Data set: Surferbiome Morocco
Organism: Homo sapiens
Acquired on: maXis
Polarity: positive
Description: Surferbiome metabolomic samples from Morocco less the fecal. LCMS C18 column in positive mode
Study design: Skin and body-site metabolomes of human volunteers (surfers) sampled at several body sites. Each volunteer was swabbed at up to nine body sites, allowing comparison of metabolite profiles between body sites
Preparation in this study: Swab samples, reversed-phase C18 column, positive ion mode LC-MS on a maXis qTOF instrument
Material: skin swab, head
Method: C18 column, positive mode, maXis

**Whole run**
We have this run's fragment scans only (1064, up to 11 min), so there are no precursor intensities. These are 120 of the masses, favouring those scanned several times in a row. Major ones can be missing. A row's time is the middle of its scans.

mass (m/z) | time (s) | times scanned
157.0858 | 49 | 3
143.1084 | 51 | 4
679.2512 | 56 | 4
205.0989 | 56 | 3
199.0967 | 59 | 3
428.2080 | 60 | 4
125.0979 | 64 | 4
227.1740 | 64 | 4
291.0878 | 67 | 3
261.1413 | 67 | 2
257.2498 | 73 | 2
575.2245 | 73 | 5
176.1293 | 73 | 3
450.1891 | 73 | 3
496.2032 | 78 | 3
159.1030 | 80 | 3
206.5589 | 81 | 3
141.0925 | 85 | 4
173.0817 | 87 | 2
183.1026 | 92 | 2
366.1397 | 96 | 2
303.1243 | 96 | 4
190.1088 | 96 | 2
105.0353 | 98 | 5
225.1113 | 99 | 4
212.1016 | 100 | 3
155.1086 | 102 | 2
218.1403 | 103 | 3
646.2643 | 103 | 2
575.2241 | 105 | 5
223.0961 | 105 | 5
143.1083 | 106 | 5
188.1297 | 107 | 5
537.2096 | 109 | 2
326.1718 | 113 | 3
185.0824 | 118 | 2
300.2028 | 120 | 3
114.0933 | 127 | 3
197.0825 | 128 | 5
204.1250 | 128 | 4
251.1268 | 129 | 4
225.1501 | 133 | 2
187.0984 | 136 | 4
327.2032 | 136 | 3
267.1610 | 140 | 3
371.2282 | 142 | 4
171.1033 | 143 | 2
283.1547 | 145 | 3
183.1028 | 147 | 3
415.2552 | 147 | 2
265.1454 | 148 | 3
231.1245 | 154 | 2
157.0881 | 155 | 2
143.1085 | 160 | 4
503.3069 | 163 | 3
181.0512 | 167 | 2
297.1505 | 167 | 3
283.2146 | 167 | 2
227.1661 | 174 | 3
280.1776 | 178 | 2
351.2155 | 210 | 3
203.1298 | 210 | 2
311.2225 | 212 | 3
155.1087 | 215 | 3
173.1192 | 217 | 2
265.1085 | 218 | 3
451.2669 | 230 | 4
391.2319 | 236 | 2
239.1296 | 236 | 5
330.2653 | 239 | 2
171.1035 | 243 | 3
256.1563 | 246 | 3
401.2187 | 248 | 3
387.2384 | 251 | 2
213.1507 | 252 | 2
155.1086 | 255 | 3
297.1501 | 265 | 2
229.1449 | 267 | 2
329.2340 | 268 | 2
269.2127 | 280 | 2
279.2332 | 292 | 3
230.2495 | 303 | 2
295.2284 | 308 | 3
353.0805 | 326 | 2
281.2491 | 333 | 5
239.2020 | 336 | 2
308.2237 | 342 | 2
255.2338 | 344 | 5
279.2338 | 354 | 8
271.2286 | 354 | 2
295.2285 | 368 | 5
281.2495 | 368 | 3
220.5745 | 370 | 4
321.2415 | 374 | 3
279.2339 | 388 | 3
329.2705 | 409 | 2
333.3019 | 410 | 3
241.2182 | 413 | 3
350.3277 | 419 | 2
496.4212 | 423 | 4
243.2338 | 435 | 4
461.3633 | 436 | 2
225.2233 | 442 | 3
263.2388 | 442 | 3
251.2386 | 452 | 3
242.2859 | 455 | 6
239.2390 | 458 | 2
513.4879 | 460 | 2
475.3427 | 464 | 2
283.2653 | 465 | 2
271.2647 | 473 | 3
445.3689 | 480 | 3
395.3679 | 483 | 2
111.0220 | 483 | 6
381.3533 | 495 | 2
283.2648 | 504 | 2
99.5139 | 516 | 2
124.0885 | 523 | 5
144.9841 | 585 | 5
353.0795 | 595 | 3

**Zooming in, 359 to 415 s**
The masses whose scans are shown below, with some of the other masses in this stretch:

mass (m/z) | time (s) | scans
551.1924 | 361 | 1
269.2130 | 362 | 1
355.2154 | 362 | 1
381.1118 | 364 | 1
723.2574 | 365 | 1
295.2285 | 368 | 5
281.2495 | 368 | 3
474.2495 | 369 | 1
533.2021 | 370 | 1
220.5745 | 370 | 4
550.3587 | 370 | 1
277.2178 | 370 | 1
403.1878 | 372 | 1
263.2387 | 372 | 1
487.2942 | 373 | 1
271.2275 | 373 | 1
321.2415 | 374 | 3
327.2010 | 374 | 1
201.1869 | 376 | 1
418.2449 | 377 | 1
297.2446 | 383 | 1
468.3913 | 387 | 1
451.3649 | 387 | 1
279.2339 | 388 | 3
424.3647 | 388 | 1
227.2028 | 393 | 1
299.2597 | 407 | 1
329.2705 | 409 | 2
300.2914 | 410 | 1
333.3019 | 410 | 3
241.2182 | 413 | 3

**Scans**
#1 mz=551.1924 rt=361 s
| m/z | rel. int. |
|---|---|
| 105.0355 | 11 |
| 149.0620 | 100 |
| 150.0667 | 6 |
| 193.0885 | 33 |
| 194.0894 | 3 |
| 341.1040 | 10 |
Likely formula C30H30O10 ([M+H]+, ion C30H31O10+). Likely class: Benzene and substituted derivatives.
Chance of each structure for C30H30O10 [M+H]+: O=C(OCCOCCOC(=O)c1ccccc1C(=O)OCCOCCOC(=O)c1ccccc1)c1ccccc1 (in silico) 0.22; something else 0.78

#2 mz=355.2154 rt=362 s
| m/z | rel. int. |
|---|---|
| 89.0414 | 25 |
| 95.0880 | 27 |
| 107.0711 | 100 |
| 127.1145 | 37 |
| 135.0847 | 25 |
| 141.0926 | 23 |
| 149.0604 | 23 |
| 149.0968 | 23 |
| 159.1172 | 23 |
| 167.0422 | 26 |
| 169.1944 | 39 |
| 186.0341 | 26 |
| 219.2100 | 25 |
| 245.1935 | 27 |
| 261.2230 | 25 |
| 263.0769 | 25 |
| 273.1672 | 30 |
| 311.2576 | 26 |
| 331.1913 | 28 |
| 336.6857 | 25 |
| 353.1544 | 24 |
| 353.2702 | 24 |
Tentative composition C16H35O6S+. A better scan would help confirm this.

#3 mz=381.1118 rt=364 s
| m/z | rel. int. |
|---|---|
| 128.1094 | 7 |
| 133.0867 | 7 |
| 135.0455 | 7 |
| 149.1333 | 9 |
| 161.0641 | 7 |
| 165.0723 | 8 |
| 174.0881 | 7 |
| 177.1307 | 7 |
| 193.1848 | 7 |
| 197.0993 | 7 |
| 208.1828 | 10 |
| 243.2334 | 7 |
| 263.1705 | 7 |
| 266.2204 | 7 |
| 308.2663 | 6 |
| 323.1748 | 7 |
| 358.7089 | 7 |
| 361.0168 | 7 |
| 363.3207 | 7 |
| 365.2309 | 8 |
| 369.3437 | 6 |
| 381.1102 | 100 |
Tentative composition C20H22KO5+. This ion alone may not settle the call.

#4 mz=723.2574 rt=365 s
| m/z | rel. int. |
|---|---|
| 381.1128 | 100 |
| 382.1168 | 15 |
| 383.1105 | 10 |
Tentative formulas, best first: C34H43O17+ 0.24. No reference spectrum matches.

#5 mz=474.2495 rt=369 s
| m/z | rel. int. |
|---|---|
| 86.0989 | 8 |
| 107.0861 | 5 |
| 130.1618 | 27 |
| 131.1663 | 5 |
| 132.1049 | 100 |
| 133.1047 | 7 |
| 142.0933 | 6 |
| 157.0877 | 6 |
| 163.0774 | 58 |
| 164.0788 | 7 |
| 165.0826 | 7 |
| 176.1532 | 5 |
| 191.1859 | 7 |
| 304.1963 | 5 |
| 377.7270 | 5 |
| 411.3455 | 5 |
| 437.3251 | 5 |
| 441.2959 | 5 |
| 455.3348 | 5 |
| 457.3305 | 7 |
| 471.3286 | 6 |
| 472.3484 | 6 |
Low-mass fragments fit 130.1618 C8H20N+, 86.0989 C5H12N+. No confident formula. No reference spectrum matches.

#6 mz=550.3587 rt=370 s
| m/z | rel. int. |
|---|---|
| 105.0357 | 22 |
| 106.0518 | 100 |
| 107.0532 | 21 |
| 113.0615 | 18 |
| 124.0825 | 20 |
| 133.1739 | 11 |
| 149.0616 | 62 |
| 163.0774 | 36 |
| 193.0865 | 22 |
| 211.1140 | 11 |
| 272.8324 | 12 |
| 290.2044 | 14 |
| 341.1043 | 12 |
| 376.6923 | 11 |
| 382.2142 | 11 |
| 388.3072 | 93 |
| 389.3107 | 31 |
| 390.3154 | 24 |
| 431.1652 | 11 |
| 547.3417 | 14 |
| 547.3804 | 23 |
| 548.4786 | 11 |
Precursor loses C6H10O5 to 388.3072. No confident formula. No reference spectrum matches.

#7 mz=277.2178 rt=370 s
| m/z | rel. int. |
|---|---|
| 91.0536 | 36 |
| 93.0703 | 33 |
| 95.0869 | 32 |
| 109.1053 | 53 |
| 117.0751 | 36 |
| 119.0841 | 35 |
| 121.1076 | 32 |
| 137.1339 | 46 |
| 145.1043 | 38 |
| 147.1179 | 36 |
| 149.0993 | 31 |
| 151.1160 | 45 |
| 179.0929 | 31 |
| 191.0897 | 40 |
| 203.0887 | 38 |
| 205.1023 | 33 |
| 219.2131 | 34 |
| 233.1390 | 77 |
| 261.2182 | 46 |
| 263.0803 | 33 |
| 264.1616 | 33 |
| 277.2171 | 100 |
Tentative composition C18H29O2+. A better scan would help confirm this. Much of the strong signal is not assigned to this ion.

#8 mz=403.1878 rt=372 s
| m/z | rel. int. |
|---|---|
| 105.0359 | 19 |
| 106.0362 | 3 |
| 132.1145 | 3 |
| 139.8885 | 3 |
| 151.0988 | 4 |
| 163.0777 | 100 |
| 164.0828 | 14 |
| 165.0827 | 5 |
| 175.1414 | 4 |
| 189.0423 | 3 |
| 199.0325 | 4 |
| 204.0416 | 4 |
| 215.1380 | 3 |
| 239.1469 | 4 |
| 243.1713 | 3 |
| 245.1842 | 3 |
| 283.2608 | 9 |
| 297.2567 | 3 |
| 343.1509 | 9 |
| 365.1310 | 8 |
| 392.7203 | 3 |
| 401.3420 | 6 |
Tentative composition C21H27N2O6+. A better scan would help confirm this.

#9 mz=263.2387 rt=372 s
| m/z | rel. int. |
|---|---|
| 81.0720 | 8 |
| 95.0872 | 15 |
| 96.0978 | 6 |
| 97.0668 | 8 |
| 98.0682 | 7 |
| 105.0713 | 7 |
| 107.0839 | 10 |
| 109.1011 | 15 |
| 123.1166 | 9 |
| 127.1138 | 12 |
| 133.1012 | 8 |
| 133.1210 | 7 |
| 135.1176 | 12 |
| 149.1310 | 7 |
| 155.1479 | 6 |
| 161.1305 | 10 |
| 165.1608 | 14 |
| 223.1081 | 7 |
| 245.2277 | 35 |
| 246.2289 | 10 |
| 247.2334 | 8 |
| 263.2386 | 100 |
Precursor loses H2O to 245.2277. Fragment formulas: 245.2277 C18H29+, 109.1011 C8H13+. The ion is C18H31O+.

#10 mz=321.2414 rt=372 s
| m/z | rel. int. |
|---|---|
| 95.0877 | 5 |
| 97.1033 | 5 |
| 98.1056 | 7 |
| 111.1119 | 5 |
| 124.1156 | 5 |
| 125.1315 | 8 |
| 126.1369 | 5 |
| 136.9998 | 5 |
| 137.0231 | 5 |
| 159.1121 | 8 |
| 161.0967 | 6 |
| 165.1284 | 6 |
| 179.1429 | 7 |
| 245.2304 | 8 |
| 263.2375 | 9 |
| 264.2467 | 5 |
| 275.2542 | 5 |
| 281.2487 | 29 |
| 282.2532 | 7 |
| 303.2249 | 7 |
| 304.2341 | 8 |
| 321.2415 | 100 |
Low-mass fragments fit 97.1033 C7H13+, 95.0877 C7H11+. No confident formula. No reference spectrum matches.

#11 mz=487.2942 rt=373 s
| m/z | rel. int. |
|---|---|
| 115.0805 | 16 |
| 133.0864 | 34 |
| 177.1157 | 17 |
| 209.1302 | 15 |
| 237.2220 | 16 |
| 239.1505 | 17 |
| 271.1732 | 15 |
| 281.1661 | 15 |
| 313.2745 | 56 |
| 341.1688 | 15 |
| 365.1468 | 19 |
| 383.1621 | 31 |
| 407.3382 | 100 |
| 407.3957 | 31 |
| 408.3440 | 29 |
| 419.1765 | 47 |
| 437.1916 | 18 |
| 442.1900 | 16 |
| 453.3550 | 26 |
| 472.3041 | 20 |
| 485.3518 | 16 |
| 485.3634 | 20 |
Precursor loses SO3 to 407.3382. No confident formula. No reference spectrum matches.

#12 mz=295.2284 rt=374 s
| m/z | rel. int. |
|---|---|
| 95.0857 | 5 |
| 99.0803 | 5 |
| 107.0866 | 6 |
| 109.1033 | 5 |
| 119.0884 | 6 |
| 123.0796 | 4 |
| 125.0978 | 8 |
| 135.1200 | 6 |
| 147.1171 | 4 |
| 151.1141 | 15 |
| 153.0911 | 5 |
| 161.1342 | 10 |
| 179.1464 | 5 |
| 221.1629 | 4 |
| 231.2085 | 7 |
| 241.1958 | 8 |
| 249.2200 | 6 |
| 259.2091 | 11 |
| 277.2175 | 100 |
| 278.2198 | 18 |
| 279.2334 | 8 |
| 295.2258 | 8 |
Likely formula C18H30O3 ([M+H]+, ion C18H31O3+).

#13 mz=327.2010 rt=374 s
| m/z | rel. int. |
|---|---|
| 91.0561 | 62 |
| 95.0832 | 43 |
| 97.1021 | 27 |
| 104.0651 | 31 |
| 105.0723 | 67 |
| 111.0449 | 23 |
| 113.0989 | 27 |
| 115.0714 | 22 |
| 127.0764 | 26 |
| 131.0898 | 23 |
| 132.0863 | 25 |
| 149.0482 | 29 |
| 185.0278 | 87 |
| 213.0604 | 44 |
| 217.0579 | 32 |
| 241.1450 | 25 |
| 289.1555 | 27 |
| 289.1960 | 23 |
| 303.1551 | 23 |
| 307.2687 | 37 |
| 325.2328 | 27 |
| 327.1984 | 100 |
Tentative composition C18H31O3S+. Much of the strong signal is not assigned to this ion.

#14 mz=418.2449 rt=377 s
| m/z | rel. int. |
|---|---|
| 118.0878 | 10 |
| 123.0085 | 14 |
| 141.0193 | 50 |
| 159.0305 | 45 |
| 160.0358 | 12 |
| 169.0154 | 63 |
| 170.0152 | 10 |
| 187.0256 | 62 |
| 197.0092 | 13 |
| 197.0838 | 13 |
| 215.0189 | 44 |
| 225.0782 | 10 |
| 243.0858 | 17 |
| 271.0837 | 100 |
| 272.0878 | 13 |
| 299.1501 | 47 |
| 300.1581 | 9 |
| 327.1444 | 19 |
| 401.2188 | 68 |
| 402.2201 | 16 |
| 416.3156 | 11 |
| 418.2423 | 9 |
Precursor loses NH3 to 401.2188. Likely formula C20H32O8 ([M+NH4]+, ion C20H36NO8+).

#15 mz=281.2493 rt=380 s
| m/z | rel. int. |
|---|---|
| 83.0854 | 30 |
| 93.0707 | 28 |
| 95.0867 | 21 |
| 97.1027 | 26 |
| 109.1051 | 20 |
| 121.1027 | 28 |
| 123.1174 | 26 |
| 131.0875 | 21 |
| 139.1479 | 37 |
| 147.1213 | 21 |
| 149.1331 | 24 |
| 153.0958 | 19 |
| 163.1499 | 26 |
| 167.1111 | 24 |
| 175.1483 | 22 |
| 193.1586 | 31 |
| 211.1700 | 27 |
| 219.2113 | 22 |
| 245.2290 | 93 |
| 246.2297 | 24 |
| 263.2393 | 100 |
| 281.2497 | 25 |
Precursor loses H2O to 263.2393, 2 H2O to 245.2290. Likely the lipid FA 18:2 (C18H32O2, [M+H]+).

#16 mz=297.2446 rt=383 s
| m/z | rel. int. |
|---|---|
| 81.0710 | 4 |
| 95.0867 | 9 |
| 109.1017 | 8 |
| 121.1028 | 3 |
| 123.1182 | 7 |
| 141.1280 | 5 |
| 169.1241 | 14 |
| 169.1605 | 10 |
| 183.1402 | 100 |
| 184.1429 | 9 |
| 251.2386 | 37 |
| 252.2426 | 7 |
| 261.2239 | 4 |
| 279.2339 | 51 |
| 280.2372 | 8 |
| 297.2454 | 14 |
The ion is C18H33O3+.

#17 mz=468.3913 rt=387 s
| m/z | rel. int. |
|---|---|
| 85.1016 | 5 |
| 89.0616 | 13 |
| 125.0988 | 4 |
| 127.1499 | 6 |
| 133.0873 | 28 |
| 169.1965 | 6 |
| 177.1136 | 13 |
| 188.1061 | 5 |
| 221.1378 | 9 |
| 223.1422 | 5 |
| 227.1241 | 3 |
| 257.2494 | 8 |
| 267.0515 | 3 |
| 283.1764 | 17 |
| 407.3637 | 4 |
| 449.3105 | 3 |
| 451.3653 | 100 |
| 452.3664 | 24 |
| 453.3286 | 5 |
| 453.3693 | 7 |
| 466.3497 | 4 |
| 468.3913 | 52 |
Precursor loses NH3 to 451.3653. Assigned ions: 451.3653 C24H51O7+, 283.1764 C12H27O7+, 257.2494 C16H33O2+, 169.1965 C12H25+, 127.1499 C9H19+, 85.1016 C6H13+. Tentatively Hexaethylene glycol monododecyl ether, CCCCCCCCCCCCOCCOCCOCCOCCOCCOCCO or a related isomer (C24H50O7, [M+NH4]+). Likely class: Organooxygen compounds.

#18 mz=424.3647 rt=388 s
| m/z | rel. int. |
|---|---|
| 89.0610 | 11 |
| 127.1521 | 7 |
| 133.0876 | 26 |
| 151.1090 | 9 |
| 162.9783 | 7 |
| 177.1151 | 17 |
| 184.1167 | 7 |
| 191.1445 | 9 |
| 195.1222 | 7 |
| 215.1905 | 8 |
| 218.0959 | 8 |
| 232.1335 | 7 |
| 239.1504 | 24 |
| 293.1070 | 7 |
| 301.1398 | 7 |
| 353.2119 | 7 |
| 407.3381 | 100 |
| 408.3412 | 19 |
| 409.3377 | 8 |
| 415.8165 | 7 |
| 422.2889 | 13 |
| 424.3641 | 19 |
Precursor loses NH3 to 407.3381. Likely Laureth-5, CCCCCCCCCCCCOCCOCCOCCOCCOCCO or a close isomer (C22H46O6, [M+NH4]+).

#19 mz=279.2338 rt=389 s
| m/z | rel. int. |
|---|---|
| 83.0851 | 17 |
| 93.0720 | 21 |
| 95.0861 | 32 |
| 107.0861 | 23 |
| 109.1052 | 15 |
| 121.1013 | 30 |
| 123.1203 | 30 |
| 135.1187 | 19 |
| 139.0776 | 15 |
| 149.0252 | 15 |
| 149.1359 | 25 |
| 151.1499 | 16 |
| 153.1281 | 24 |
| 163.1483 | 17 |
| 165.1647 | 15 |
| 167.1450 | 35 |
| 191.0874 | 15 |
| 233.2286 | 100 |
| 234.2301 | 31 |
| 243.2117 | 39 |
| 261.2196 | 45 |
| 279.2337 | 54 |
Fragment formulas: 243.2117 C18H27+, 233.2286 C17H29+, 167.1450 C11H19O+, 95.0861 C7H11+. The ion is C18H31O2+.

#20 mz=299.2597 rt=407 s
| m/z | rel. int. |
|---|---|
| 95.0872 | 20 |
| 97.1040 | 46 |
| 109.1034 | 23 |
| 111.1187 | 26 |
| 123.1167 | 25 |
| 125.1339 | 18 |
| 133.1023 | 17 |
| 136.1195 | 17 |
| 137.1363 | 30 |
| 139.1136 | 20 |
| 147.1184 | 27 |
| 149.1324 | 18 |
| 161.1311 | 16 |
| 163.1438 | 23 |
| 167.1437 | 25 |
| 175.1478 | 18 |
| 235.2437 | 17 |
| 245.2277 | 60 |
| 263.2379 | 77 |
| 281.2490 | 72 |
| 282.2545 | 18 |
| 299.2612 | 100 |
Precursor loses H2O to 281.2490, 2 H2O to 263.2379, 3 H2O to 245.2277, CH2O2 + H2O to 235.2437. The ion is C18H35O3+.

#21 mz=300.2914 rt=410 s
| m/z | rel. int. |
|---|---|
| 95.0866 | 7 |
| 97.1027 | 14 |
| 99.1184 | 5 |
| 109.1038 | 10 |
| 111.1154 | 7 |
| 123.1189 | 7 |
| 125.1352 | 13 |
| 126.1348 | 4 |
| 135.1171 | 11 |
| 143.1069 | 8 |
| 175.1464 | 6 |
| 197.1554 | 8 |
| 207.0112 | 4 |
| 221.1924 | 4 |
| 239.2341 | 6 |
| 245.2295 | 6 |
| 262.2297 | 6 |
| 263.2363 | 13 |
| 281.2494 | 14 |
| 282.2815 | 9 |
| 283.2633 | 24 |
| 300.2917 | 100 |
Precursor loses NH3 to 283.2633, H2O to 282.2815. The ion is C18H38NO2+.

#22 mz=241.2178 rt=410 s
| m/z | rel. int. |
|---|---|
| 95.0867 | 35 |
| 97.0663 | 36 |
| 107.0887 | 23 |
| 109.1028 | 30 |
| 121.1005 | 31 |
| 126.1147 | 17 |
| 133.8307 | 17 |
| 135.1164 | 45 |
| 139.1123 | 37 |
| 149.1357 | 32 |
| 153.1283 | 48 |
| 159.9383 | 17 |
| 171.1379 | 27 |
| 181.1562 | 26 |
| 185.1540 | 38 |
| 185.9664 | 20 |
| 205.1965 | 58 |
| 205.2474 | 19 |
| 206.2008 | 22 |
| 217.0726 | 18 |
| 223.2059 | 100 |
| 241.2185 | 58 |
Precursor loses H2O to 223.2059, 2 H2O to 205.1965, C4H8 to 185.1540. The ion is C15H29O2+.

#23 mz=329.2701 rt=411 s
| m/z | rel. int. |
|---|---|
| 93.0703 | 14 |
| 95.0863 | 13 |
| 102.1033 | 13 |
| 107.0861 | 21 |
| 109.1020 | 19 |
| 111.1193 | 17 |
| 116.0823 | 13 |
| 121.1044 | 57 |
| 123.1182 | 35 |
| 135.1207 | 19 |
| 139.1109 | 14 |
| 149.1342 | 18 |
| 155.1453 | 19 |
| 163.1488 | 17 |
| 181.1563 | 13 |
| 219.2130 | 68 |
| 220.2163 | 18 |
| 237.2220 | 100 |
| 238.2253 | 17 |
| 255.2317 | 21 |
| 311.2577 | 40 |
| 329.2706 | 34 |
Precursor loses H2O to 311.2577. Peaks explained: 237.2220 C16H29O+, 219.2130 C16H27+. Likely the lipid MG 16:1 (C19H36O4, [M+H]+).

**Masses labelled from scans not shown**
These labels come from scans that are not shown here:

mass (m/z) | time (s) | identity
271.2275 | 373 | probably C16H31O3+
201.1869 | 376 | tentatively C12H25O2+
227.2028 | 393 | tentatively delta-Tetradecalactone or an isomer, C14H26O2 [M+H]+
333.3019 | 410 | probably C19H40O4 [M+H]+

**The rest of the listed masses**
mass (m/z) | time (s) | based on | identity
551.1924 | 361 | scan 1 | probably C30H30O10 [M+H]+
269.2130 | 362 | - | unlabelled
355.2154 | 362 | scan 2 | tentatively C16H35O6S+
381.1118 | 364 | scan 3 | tentatively C20H22KO5+
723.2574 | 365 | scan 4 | unlabelled
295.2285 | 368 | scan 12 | probably C18H30O3 [M+H]+
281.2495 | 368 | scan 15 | likely FA 18:2, C18H32O2 [M+H]+
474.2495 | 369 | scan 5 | unlabelled
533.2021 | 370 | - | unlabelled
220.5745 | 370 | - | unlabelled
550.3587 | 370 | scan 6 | unlabelled
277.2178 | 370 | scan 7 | tentatively C18H29O2+ (the spectrum may be mixed)
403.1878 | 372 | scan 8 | tentatively C21H27N2O6+
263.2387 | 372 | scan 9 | probably C18H31O+
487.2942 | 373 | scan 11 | unlabelled
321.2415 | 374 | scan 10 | unlabelled
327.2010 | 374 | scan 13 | tentatively C18H31O3S+ (the spectrum may be mixed)
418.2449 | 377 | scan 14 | probably C20H32O8 [M+NH4]+
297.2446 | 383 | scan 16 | C18H33O3+
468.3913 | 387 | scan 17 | tentatively Hexaethylene glycol monododecyl ether or an isomer, C24H50O7 [M+NH4]+, usually a lab contaminant
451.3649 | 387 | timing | probably [M+H]+ of the molecule that gives 468.3913 (tentatively Hexaethylene glycol monododecyl ether or an isomer), usually a lab contaminant
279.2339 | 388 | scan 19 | C18H31O2+
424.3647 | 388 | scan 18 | likely Laureth-5 or an isomer, C22H46O6 [M+NH4]+, usually a lab contaminant
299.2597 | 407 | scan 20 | C18H35O3+
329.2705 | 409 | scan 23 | likely MG 16:1, C19H36O4 [M+H]+
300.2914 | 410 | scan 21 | probably C18H38NO2+
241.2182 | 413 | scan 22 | probably C15H29O2+

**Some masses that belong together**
- At 387 s, 2 masses probably come from one molecule, tentatively Hexaethylene glycol monododecyl ether or an isomer (C24H50O7), usually a lab contaminant: 468.3913 [M+NH4]+ and 451.3649 [M+H]+.